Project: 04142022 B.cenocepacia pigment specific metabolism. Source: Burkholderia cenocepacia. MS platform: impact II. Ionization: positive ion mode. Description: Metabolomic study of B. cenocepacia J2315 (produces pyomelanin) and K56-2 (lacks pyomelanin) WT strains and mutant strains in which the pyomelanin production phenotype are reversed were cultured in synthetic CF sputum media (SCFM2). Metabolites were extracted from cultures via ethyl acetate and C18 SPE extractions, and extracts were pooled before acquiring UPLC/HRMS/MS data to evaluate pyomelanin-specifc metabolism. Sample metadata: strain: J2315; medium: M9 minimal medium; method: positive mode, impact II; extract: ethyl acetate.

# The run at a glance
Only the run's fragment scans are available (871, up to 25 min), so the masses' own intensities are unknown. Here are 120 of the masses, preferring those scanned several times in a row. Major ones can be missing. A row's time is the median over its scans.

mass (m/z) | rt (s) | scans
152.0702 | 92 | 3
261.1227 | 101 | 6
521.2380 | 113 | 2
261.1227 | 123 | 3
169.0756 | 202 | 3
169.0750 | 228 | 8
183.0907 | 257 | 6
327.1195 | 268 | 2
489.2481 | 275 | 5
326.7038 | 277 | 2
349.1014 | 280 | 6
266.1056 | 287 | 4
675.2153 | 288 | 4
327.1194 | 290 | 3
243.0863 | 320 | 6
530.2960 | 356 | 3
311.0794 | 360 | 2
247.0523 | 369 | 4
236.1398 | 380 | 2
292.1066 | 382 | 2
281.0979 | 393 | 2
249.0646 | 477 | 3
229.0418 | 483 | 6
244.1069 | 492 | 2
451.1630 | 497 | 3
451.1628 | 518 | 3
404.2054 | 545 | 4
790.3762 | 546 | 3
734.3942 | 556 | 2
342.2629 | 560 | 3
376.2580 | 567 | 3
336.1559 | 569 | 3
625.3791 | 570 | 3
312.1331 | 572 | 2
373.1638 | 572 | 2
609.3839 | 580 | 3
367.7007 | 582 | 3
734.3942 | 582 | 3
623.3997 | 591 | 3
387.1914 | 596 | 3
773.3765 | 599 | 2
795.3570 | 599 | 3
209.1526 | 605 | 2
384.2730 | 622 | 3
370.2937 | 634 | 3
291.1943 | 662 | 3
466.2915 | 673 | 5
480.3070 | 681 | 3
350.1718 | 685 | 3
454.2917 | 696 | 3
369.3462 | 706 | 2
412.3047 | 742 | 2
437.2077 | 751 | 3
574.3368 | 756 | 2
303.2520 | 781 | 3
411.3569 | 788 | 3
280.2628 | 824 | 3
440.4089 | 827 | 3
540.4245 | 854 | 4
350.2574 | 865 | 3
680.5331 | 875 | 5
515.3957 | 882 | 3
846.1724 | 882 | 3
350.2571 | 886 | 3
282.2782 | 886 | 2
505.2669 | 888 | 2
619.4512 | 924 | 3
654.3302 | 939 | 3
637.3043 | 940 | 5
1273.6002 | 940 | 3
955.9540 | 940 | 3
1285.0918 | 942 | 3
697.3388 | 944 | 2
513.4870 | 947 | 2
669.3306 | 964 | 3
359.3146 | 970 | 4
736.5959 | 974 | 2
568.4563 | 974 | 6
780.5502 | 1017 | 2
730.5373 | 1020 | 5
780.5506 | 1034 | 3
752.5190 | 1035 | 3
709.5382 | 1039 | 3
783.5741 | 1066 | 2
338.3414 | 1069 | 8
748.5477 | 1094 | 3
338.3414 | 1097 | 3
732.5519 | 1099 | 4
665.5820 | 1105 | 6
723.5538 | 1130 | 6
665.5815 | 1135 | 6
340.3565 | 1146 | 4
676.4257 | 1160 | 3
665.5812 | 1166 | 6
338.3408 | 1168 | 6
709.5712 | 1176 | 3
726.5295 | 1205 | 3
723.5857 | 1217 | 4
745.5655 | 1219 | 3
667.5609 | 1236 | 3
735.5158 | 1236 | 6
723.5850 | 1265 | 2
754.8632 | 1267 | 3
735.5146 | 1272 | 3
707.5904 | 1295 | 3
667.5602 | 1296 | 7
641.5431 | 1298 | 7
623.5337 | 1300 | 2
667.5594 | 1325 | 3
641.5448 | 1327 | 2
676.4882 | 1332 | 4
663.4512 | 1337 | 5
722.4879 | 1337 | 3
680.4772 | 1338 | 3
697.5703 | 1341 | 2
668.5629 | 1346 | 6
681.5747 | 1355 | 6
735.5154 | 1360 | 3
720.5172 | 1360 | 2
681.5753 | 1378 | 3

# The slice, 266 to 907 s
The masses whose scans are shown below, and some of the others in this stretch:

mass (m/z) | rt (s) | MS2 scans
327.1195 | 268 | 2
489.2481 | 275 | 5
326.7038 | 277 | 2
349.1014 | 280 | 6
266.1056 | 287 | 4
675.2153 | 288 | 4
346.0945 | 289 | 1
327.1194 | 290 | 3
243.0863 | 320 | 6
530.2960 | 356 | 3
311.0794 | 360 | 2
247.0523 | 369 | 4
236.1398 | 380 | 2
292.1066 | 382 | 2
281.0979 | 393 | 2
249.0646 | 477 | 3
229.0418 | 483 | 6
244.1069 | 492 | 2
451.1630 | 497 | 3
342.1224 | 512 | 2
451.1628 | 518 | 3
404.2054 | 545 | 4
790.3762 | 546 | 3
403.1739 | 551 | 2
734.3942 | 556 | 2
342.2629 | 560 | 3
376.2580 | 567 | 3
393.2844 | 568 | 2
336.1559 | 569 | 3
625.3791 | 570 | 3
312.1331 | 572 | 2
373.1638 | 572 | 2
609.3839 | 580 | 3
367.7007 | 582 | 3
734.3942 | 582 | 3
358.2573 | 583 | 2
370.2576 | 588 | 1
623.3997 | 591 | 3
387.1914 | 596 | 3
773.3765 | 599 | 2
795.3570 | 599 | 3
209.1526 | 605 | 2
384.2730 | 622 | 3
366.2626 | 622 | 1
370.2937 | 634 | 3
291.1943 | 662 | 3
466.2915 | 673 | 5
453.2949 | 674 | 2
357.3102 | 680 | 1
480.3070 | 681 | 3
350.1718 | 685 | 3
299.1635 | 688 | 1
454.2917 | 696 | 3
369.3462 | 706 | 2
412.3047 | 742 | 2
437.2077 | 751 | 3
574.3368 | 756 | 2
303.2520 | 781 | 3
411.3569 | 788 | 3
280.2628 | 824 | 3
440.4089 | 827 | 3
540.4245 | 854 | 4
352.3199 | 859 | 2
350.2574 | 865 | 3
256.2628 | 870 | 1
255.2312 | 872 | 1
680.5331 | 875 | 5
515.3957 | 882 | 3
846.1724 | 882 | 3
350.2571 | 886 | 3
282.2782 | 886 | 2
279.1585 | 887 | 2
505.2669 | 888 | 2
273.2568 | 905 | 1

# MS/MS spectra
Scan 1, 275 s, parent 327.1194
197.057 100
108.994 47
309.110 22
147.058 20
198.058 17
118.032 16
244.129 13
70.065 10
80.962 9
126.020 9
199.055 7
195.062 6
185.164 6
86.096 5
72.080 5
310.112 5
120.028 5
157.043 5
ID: Losses from the precursor: H2O to 309.110, C6H12O6 to 147.058. By mass alone: 86.096 C5H12N+, 72.080 C4H10N+, 70.065 C4H8N+. Ranked ion formulas (unconfirmed): C11H23N2O7S+, score 0.32.

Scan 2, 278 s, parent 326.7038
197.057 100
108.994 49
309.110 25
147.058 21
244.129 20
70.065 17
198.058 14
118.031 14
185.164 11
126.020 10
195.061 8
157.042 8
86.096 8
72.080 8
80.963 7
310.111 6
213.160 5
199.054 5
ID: By mass alone: 86.096 C5H12N+, 72.080 C4H10N+, 70.065 C4H8N+. Commonly read as 70.065 (proline immonium), though other structures fit.

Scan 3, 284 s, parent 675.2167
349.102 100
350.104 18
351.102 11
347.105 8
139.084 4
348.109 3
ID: Ranked ion formulas (unconfirmed): C23H39N4O19+, score 0.11.

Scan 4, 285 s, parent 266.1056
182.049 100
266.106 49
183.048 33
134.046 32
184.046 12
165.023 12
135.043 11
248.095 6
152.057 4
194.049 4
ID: [M+H]+ of C11H15N5OS, probably CSc1nc(NCC=C(C)CO)c2[nH]cnc2n1. Estimated probability 0.73. Class: Imidazopyrimidines.
Ranked candidates for C11H15N5OS [M+H]+:
  73% CSc1nc(NCC=C(C)CO)c2[nH]cnc2n1
  27% other
Peaks:
  m/z 134.046 C5H4N5+
  m/z 165.023 C6H5N4S+ (*c1nc(SC)nc2nc[nH]c12)
  m/z 182.049 C6H8N5S+ (*Nc1nc(SC)nc2nc[nH]c12)
  m/z 248.095 C11H14N5S+ (loss of H2O)
  m/z 266.106 precursor

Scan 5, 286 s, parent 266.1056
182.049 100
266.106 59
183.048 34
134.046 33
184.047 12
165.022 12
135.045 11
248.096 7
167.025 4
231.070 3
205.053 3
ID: [M+H]+ of C11H15N5OS, probably CSc1nc(NCC=C(C)CO)c2[nH]cnc2n1. Estimated probability 0.73. Class: Imidazopyrimidines.
Ranked candidates for C11H15N5OS [M+H]+:
  73% CSc1nc(NCC=C(C)CO)c2[nH]cnc2n1
  27% other
Peaks:
  m/z 134.046 C5H4N5+
  m/z 165.022 C6H5N4S+ (*c1nc(SC)nc2nc[nH]c12)
  m/z 182.049 C6H8N5S+ (*Nc1nc(SC)nc2nc[nH]c12)
  m/z 248.096 C11H14N5S+ (loss of H2O)
  m/z 266.106 precursor

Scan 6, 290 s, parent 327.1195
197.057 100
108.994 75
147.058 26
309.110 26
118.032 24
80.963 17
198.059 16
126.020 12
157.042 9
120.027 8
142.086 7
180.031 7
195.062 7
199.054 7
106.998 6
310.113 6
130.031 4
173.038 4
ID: Losses from the precursor: H2O to 309.110, C6H12O6 to 147.058. Ranked ion formulas (unconfirmed): C11H23N2O7S+, score 0.33.

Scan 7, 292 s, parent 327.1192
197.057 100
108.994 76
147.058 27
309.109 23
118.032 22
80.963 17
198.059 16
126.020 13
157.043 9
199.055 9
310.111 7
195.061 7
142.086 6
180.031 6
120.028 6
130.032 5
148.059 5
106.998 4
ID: Losses from the precursor: H2O to 309.109, C6H12O6 to 147.058. Ranked ion formulas (unconfirmed): C11H23N2O7S+, score 0.29.

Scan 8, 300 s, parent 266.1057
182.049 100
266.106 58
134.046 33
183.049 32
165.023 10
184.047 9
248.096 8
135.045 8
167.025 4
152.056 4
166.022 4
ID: [M+H]+ of C11H15N5OS, probably CSc1nc(NCC=C(C)CO)c2[nH]cnc2n1. Estimated probability 0.73. Class: Imidazopyrimidines.
Ranked candidates for C11H15N5OS [M+H]+:
  73% CSc1nc(NCC=C(C)CO)c2[nH]cnc2n1
  27% other
Peaks:
  m/z 134.046 C5H4N5+
  m/z 165.023 C6H5N4S+ (*c1nc(SC)nc2nc[nH]c12)
  m/z 182.049 C6H8N5S+ (*Nc1nc(SC)nc2nc[nH]c12)
  m/z 248.096 C11H14N5S+ (loss of H2O)
  m/z 266.106 precursor

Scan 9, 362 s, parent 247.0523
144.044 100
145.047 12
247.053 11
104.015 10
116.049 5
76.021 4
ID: Likely formula C12H10N2O2S ([M+H]+, ion C12H11N2O2S+). Estimated probability 0.87.
Peaks:
  m/z 104.015 C3H6NOS+
  m/z 116.049 C8H6N+
  m/z 144.044 C9H6NO+
  m/z 247.053 precursor

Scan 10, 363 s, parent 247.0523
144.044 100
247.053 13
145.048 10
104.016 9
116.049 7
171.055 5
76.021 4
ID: Likely formula C12H10N2O2S ([M+H]+, ion C12H11N2O2S+). Estimated probability 0.87.
Peaks:
  m/z 104.016 C3H6NOS+
  m/z 116.049 C8H6N+
  m/z 144.044 C9H6NO+
  m/z 171.055 C10H7N2O+ (loss of C2H4OS)
  m/z 247.053 precursor

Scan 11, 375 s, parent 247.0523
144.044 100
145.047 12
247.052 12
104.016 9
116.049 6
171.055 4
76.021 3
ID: Likely formula C12H10N2O2S ([M+H]+, ion C12H11N2O2S+). Estimated probability 0.87.
Peaks:
  m/z 104.016 C3H6NOS+
  m/z 116.049 C8H6N+
  m/z 144.044 C9H6NO+
  m/z 247.052 precursor

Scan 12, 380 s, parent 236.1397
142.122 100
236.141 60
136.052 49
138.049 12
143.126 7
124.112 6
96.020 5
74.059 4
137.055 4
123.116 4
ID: Ranked ion formulas (unconfirmed): C12H18N3O2+, score 0.12.

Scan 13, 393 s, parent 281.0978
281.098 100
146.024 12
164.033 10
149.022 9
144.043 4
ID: Ion formula probably C12H18NaO6+. This scan alone may not settle the call.

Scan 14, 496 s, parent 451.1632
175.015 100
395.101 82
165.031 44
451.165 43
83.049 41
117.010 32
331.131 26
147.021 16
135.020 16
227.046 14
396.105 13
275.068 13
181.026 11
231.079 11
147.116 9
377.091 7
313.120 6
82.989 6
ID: Ion formula probably C19H33O8P2+. Estimated probability 0.61.
Peaks:
  m/z 82.989 H4O3P+
  m/z 83.049 C5H7O+
  m/z 135.020 C4H8O3P+
  m/z 147.021 C5H8O3P+
  m/z 147.116 C11H15+
  m/z 165.031 C5H10O4P+
  m/z 175.015 C6H8O4P+
  m/z 181.026 C5H10O5P+
  m/z 227.046 C10H12O4P+
  m/z 313.120 C15H22O5P+
  m/z 377.091 C15H23O7P2+ (loss of C4H10O)
  m/z 395.101 C15H25O8P2+ (loss of C4H8)
  m/z 451.165 precursor

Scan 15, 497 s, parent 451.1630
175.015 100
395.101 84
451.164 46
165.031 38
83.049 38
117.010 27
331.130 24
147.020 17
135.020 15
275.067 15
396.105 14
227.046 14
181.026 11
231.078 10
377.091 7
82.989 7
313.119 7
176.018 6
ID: Ion formula probably C19H33O8P2+. Estimated probability 0.61.
Peaks:
  m/z 82.989 H4O3P+
  m/z 83.049 C5H7O+
  m/z 135.020 C4H8O3P+
  m/z 147.020 C5H8O3P+
  m/z 165.031 C5H10O4P+
  m/z 175.015 C6H8O4P+
  m/z 181.026 C5H10O5P+
  m/z 227.046 C10H12O4P+
  m/z 313.119 C15H22O5P+
  m/z 377.091 C15H23O7P2+ (loss of C4H10O)
  m/z 395.101 C15H25O8P2+ (loss of C4H8)
  m/z 451.164 precursor

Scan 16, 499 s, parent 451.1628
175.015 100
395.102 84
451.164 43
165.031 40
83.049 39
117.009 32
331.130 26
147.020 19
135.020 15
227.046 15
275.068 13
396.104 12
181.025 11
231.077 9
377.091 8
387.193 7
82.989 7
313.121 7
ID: Ion formula probably C19H33O8P2+. Estimated probability 0.61.
Peaks:
  m/z 82.989 H4O3P+
  m/z 83.049 C5H7O+
  m/z 135.020 C4H8O3P+
  m/z 147.020 C5H8O3P+
  m/z 165.031 C5H10O4P+
  m/z 175.015 C6H8O4P+
  m/z 181.025 C5H10O5P+
  m/z 231.077 C10H16O4P+
  m/z 313.121 C15H22O5P+
  m/z 377.091 C15H23O7P2+ (loss of C4H10O)
  m/z 395.102 C15H25O8P2+ (loss of C4H8)
  m/z 451.164 precursor

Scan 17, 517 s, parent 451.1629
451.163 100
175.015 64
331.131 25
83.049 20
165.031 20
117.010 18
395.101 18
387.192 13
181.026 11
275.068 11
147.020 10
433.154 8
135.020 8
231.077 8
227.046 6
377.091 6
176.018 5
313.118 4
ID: Ion formula probably C19H33O8P2+. Estimated probability 0.61.
Peaks:
  m/z 83.049 C5H7O+
  m/z 135.020 C4H8O3P+
  m/z 147.020 C5H8O3P+
  m/z 165.031 C5H10O4P+
  m/z 175.015 C6H8O4P+
  m/z 181.026 C5H10O5P+
  m/z 231.077 C10H16O4P+
  m/z 313.118 C15H22O5P+
  m/z 377.091 C15H23O7P2+ (loss of C4H10O)
  m/z 395.101 C15H25O8P2+ (loss of C4H8)
  m/z 433.154 C19H31O7P2+ (loss of H2O)
  m/z 451.163 precursor

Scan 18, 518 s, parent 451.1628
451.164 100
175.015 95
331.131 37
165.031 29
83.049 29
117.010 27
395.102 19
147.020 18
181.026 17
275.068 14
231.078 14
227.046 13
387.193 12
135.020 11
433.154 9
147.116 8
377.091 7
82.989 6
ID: Ion formula probably C19H33O8P2+. Estimated probability 0.61.
Peaks:
  m/z 82.989 H4O3P+
  m/z 83.049 C5H7O+
  m/z 135.020 C4H8O3P+
  m/z 147.020 C5H8O3P+
  m/z 147.116 C11H15+
  m/z 165.031 C5H10O4P+
  m/z 175.015 C6H8O4P+
  m/z 181.026 C5H10O5P+
  m/z 377.091 C15H23O7P2+ (loss of C4H10O)
  m/z 395.102 C15H25O8P2+ (loss of C4H8)
  m/z 433.154 C19H31O7P2+ (loss of H2O)
  m/z 451.164 precursor

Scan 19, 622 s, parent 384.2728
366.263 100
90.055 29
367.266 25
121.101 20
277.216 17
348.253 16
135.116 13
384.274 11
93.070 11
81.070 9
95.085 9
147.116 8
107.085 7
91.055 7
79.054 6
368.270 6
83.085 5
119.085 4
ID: Likely formula C21H37NO5 ([M+H]+, ion C21H38NO5+). Estimated probability 0.91.
Peaks:
  m/z 79.054 C6H7+
  m/z 81.070 C6H9+
  m/z 83.085 C6H11+
  m/z 90.055 C3H8NO2+
  m/z 91.055 C7H7+
  m/z 93.070 C7H9+
  m/z 95.085 C7H11+
  m/z 107.085 C8H11+
  m/z 119.085 C9H11+
  m/z 121.101 C9H13+
  m/z 135.116 C10H15+
  m/z 147.116 C11H15+
  m/z 277.216 C18H29O2+
  m/z 348.253 C21H34NO3+ (loss of 2 H2O)
  m/z 366.263 C21H36NO4+ (loss of H2O)
  m/z 384.274 precursor

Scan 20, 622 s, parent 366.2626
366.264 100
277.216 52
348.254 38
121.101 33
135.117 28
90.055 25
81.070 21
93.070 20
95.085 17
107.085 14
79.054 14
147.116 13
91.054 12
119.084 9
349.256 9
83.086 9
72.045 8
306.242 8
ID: Comes out with scan 19, and the two masses fit one molecule, C21H37NO5, as [M+H]+ there and [M+H-H2O]+ here. That would make the ion C21H36NO4+.
Peaks:
  m/z 72.045 C3H6NO+
  m/z 79.054 C6H7+
  m/z 81.070 C6H9+
  m/z 83.086 C6H11+
  m/z 90.055 C3H8NO2+
  m/z 91.054 C7H7+
  m/z 93.070 C7H9+
  m/z 95.085 C7H11+
  m/z 107.085 C8H11+
  m/z 119.084 C9H11+
  m/z 121.101 C9H13+
  m/z 135.117 C10H15+
  m/z 147.116 C11H15+
  m/z 277.216 C18H29O2+ (loss of C3H7NO2)
  m/z 306.242 C19H32NO2+ (loss of C2H4O2)
  m/z 348.254 C21H34NO3+ (loss of H2O)
  m/z 366.264 precursor

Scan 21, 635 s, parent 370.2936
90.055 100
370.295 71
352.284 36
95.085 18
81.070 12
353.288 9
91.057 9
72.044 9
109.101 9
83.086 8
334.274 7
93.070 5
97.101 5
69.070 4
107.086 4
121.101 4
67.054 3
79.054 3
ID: Ion formula C21H40NO4+; adduct and structure open. Estimated probability 1.00.
Peaks:
  m/z 69.070 C5H9+
  m/z 72.044 C3H6NO+
  m/z 81.070 C6H9+
  m/z 83.086 C6H11+
  m/z 90.055 C3H8NO2+
  m/z 93.070 C7H9+
  m/z 95.085 C7H11+
  m/z 97.101 C7H13+
  m/z 107.086 C8H11+
  m/z 109.101 C8H13+
  m/z 334.274 C21H36NO2+ (loss of 2 H2O)
  m/z 352.284 C21H38NO3+ (loss of H2O)
  m/z 370.295 precursor

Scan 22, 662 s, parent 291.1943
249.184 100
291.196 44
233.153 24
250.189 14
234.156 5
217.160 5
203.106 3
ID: Ion formula C18H27O3+; adduct and structure open. Estimated probability 1.00.
Ranked candidates:
  8% COC(=O)CC(O)c1cc(C(C)(C)C)c(O)c(C(C)(C)C)c1 as [M+H-H2O]+
  5% 1-(3,5-ditert-butyl-4-hydroxyphenyl)butane-1,3-dione, CC(=O)CC(=O)c1cc(C(C)(C)C)c(O)c(C(C)(C)C)c1 as [M+H]+
  87% other
Peaks:
  m/z 217.160 C15H21O+ (loss of C3H6O2)
  m/z 233.153 C15H21O2+ (loss of C3H6O)
  m/z 249.184 C16H25O2+ (loss of C2H2O)
  m/z 291.196 precursor

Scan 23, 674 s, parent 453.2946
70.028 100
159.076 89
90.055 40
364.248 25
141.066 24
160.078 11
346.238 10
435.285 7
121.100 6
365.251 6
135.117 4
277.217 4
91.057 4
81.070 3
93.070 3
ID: Ion formula C24H41N2O6+; adduct and structure open. Estimated probability 0.94. Class: Carboxylic acids and derivatives.
Peaks:
  m/z 70.028 C3H4NO+
  m/z 90.055 C3H8NO2+
  m/z 121.100 C9H13+
  m/z 135.117 C10H15+
  m/z 141.066 C6H9N2O2+
  m/z 159.076 C6H11N2O3+
  m/z 277.217 C18H29O2+
  m/z 346.238 C21H32NO3+
  m/z 364.248 C21H34NO4+ (loss of C3H7NO2)
  m/z 435.285 C24H39N2O5+ (loss of H2O)

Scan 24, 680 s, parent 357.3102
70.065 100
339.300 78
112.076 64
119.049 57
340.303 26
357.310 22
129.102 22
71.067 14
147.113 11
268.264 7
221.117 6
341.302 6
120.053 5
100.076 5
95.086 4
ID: Likely formula C20H40N2O3 ([M+H]+, ion C20H41N2O3+). Estimated probability 0.97.
Peaks:
  m/z 70.065 C4H8N+
  m/z 95.086 C7H11+
  m/z 100.076 C5H10NO+
  m/z 112.076 C6H10NO+
  m/z 119.049 C8H7O+
  m/z 129.102 C6H13N2O+
  m/z 147.113 C6H15N2O2+
  m/z 268.264 C17H34NO+ (loss of C3H7NO2)
  m/z 339.300 C20H39N2O2+ (loss of H2O)
  m/z 357.310 precursor

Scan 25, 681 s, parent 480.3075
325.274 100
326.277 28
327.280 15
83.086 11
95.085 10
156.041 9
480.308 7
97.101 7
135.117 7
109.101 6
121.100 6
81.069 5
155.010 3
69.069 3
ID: Ion formula C23H47NO7P+; adduct and structure open. Estimated probability 1.00. Class: Glycerophospholipids.
Peaks:
  m/z 81.069 C6H9+
  m/z 83.086 C6H11+
  m/z 95.085 C7H11+
  m/z 97.101 C7H13+
  m/z 109.101 C8H13+
  m/z 121.100 C9H13+
  m/z 135.117 C10H15+
  m/z 156.041 C3H11NO4P+
  m/z 325.274 C20H37O3+
  m/z 480.308 precursor

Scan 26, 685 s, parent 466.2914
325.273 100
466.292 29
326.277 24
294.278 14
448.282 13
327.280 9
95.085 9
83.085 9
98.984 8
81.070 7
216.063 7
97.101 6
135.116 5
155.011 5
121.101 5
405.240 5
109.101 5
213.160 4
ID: lysophosphatidylethanolamine; LPE 17:1; C22H44NO7P; [M+H]+. The chain is known only by its carbons and double bonds.
Peaks:
  m/z 81.070 C6H9+
  m/z 83.085 C6H11+
  m/z 95.085 C7H11+
  m/z 97.101 C7H13+
  m/z 98.984 H4O4P+
  m/z 109.101 C8H13+
  m/z 121.101 C9H13+
  m/z 135.116 C10H15+
  m/z 155.011 C3H8O5P+
  m/z 294.278 C19H36NO+
  m/z 325.273 C20H37O3+
  m/z 405.240 C20H38O6P+ (loss of C2H7NO)
  m/z 448.282 C22H43NO6P+ (loss of H2O)
  m/z 466.292 precursor

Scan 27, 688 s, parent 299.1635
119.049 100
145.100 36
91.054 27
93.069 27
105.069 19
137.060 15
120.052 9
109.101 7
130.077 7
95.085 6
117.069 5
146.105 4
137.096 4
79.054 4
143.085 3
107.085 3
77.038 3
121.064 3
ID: Ion formula C19H23O3+; adduct and structure open. Estimated probability 0.99.
Peaks:
  m/z 91.054 C7H7+
  m/z 93.069 C7H9+
  m/z 95.085 C7H11+
  m/z 105.069 C8H9+
  m/z 109.101 C8H13+
  m/z 117.069 C9H9+
  m/z 119.049 C8H7O+
  m/z 137.060 C8H9O2+
  m/z 145.100 C11H13+

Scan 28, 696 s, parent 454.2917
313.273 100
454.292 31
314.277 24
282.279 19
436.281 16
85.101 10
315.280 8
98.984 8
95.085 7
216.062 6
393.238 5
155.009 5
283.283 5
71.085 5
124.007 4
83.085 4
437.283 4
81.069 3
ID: LPE 16:0, C21H44NO7P, [M+H]+; lysophosphatidylethanolamine by its class-specific fragments. Branching and the place of the chain on the backbone are not determined.
Peaks:
  m/z 71.085 C5H11+
  m/z 83.085 C6H11+
  m/z 85.101 C6H13+
  m/z 95.085 C7H11+
  m/z 98.984 H4O4P+
  m/z 155.009 C3H8O5P+
  m/z 216.062 C5H15NO6P+
  m/z 282.279 C18H36NO+
  m/z 313.273 C19H37O3+
  m/z 393.238 C19H38O6P+ (loss of C2H7NO)
  m/z 436.281 C21H43NO6P+ (loss of H2O)
  m/z 454.292 precursor

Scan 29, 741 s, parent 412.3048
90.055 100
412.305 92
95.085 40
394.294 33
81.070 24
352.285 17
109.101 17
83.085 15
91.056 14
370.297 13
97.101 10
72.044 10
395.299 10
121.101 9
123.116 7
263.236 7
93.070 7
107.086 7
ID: Ion formula C23H42NO5+; adduct and structure open. Estimated probability 0.99. Class: Carboxylic acids and derivatives.
Peaks:
  m/z 72.044 C3H6NO+
  m/z 81.070 C6H9+
  m/z 83.085 C6H11+
  m/z 90.055 C3H8NO2+
  m/z 93.070 C7H9+
  m/z 95.085 C7H11+
  m/z 97.101 C7H13+
  m/z 107.086 C8H11+
  m/z 109.101 C8H13+
  m/z 121.101 C9H13+
  m/z 123.116 C9H15+
  m/z 263.236 C18H31O+
  m/z 352.285 C21H38NO3+ (loss of C2H4O2)
  m/z 370.297 C21H40NO4+ (loss of C2H2O)
  m/z 394.294 C23H40NO4+ (loss of H2O)
  m/z 412.305 precursor

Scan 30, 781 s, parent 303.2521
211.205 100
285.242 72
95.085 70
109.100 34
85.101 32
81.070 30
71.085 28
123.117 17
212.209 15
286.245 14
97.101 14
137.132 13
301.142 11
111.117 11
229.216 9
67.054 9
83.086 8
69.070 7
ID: MG 14:0, C17H34O4, [M+H]+ (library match). Branching and the place of the chain on the backbone are not determined. Class: monoacylglycerol.
Peaks:
  m/z 67.054 C5H7+
  m/z 69.070 C5H9+
  m/z 71.085 C5H11+
  m/z 81.070 C6H9+
  m/z 83.086 C6H11+
  m/z 85.101 C6H13+
  m/z 95.085 C7H11+
  m/z 97.101 C7H13+
  m/z 109.100 C8H13+
  m/z 111.117 C8H15+
  m/z 123.117 C9H15+
  m/z 137.132 C10H17+
  m/z 211.205 C14H27O+ (loss of C3H8O3)
  m/z 229.216 C14H29O2+ (loss of C3H6O2)
  m/z 285.242 C17H33O3+ (loss of H2O)

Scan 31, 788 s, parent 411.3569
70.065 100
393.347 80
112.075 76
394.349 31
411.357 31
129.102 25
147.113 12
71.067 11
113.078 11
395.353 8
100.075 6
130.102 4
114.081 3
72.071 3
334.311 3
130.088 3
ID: Likely formula C24H46N2O3 ([M+H]+, ion C24H47N2O3+). Estimated probability 0.72.
Peaks:
  m/z 70.065 C4H8N+
  m/z 100.075 C5H10NO+
  m/z 112.075 C6H10NO+
  m/z 129.102 C6H13N2O+
  m/z 147.113 C6H15N2O2+
  m/z 393.347 C24H45N2O2+ (loss of H2O)
  m/z 411.357 precursor

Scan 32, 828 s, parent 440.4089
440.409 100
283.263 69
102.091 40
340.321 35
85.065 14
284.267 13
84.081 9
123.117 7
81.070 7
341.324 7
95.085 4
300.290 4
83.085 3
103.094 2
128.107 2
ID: Likely formula C27H53NO3 ([M+H]+, ion C27H54NO3+). Estimated probability 0.95.
Ranked candidates for C27H53NO3 [M+H]+:
  20% CCCCCCCCCCCCCCCC(=O)OCCN1C(C)(C)CC(O)CC1(C)C (in silico)
  80% other
Peaks:
  m/z 81.070 C6H9+
  m/z 84.081 C5H10N+
  m/z 85.065 C5H9O+
  m/z 95.085 C7H11+
  m/z 102.091 C5H12NO+
  m/z 123.117 C9H15+
  m/z 283.263 C18H35O2+
  m/z 300.290 C18H38NO2+
  m/z 340.321 C21H42NO2+
  m/z 440.409 precursor

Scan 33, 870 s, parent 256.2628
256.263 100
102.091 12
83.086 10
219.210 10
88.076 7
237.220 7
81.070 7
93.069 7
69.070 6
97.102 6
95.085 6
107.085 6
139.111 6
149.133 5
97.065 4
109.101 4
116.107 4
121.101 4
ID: Likely formula C16H33NO ([M+H]+, ion C16H34NO+). Estimated probability 0.98. Class: Fatty Acyls.
Peaks:
  m/z 69.070 C5H9+
  m/z 81.070 C6H9+
  m/z 83.086 C6H11+
  m/z 88.076 C4H10NO+
  m/z 93.069 C7H9+
  m/z 95.085 C7H11+
  m/z 97.065 C6H9O+
  m/z 97.102 C7H13+
  m/z 102.091 C5H12NO+
  m/z 107.085 C8H11+
  m/z 109.101 C8H13+
  m/z 116.107 C6H14NO+
  m/z 121.101 C9H13+
  m/z 139.111 C9H15O+
  m/z 256.263 precursor

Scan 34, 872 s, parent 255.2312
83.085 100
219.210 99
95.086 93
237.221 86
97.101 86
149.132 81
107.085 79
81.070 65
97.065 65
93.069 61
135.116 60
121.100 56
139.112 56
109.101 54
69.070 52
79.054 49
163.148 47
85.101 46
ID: Ion formula C16H31O2+; adduct and structure open. Estimated probability 1.00.
Peaks:
  m/z 69.070 C5H9+
  m/z 79.054 C6H7+
  m/z 81.070 C6H9+
  m/z 83.085 C6H11+
  m/z 85.101 C6H13+
  m/z 93.069 C7H9+
  m/z 95.086 C7H11+
  m/z 97.065 C6H9O+
  m/z 97.101 C7H13+
  m/z 107.085 C8H11+
  m/z 109.101 C8H13+
  m/z 121.100 C9H13+
  m/z 135.116 C10H15+
  m/z 139.112 C9H15O+
  m/z 219.210 C16H27+ (loss of 2 H2O)
  m/z 237.221 C16H29O+ (loss of H2O)

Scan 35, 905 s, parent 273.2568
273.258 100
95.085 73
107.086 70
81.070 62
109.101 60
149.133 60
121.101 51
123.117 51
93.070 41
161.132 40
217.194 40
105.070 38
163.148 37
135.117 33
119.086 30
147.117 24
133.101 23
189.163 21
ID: Ion formula C20H33+; adduct and structure open. Estimated probability 1.00.
Peaks:
  m/z 81.070 C6H9+
  m/z 93.070 C7H9+
  m/z 95.085 C7H11+
  m/z 105.070 C8H9+
  m/z 107.086 C8H11+
  m/z 109.101 C8H13+
  m/z 119.086 C9H11+
  m/z 121.101 C9H13+
  m/z 123.117 C9H15+
  m/z 133.101 C10H13+
  m/z 135.117 C10H15+
  m/z 147.117 C11H15+
  m/z 149.133 C11H17+
  m/z 161.132 C12H17+
  m/z 163.148 C12H19+
  m/z 189.163 C14H21+ (loss of C6H12)
  m/z 217.194 C16H25+ (loss of C4H8)
  m/z 273.258 precursor

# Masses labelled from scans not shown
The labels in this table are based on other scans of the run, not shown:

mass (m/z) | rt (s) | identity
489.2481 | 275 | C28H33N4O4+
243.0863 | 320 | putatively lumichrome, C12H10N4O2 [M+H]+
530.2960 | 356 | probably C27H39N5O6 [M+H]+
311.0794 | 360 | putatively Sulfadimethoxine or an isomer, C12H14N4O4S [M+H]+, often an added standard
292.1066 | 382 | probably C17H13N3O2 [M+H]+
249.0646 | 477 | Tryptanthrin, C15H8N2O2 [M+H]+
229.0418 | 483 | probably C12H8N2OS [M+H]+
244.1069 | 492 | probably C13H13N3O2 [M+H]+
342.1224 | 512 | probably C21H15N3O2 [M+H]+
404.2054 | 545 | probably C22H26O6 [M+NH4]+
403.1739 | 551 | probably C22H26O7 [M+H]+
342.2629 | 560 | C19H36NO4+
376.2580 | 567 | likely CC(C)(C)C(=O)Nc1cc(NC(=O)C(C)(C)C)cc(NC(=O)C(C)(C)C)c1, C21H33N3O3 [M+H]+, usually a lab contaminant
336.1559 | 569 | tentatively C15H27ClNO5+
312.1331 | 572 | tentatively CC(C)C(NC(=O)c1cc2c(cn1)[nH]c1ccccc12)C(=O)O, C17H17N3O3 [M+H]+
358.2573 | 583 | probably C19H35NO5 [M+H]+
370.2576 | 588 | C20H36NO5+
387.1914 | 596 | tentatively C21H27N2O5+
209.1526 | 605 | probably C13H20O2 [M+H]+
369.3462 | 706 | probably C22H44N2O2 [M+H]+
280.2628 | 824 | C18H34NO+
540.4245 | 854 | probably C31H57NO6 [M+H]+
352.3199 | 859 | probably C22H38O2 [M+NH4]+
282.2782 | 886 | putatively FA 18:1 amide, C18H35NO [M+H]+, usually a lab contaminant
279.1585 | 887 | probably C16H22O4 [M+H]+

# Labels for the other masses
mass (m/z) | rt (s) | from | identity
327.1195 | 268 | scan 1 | unknown
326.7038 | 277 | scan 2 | unknown
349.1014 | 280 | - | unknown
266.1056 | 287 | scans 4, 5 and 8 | likely CSc1nc(NCC=C(C)CO)c2[nH]cnc2n1, C11H15N5OS [M+H]+
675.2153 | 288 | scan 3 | unknown
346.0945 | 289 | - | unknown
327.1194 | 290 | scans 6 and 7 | unknown
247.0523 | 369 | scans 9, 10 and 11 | probably C12H10N2O2S [M+H]+
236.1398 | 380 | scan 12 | unknown
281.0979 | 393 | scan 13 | tentatively C12H18NaO6+
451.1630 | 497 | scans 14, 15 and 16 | tentatively C19H33O8P2+
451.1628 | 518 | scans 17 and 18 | tentatively C19H33O8P2+
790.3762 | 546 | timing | probably [2M+NH4]+ of the molecule that gives 404.2054 (C22H26O6)
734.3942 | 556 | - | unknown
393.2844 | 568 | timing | probably [M+NH4]+ of the molecule that gives 376.2580 (C21H33N3O3), usually a lab contaminant
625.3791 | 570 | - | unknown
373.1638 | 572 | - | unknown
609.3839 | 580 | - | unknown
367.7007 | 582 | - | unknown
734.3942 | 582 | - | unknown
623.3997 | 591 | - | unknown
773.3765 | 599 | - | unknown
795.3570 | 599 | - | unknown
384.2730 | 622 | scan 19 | probably C21H37NO5 [M+H]+
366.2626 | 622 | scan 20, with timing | probably [M+H-H2O]+ of the molecule that gives 384.2730 (C21H37NO5)
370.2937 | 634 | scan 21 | C21H40NO4+
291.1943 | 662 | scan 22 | C18H27O3+
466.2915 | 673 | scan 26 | LPE 17:1, C22H44NO7P [M+H]+
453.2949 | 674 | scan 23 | C24H41N2O6+
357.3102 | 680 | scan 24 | probably C20H40N2O3 [M+H]+
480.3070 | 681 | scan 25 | C23H47NO7P+
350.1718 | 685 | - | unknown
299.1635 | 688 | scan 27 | C19H23O3+
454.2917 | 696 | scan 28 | LPE 16:0, C21H44NO7P [M+H]+
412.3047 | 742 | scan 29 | C23H42NO5+
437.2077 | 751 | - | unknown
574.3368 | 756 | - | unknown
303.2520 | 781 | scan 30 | putatively MG 14:0, C17H34O4 [M+H]+
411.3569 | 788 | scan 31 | probably C24H46N2O3 [M+H]+
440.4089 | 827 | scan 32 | probably C27H53NO3 [M+H]+
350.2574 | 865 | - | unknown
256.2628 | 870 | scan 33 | probably C16H33NO [M+H]+
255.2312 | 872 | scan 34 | C16H31O2+
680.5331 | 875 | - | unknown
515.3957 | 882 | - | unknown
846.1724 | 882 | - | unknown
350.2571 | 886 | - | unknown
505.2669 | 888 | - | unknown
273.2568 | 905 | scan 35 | C20H33+

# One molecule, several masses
- At 545 s, 2 masses probably come from one molecule, C22H26O6: 404.2054 [M+NH4]+ and 790.3762 [2M+NH4]+.
- At 567 s, 2 masses probably come from one molecule, likely CC(C)(C)C(=O)Nc1cc(NC(=O)C(C)(C)C)cc(NC(=O)C(C)(C)C)c1 (C21H33N3O3), usually a lab contaminant: 376.2580 [M+H]+ and 393.2844 [M+NH4]+.
- At 622 s, 2 masses probably come from one molecule, C21H37NO5: 384.2730 [M+H]+ and 366.2626 [M+H-H2O]+.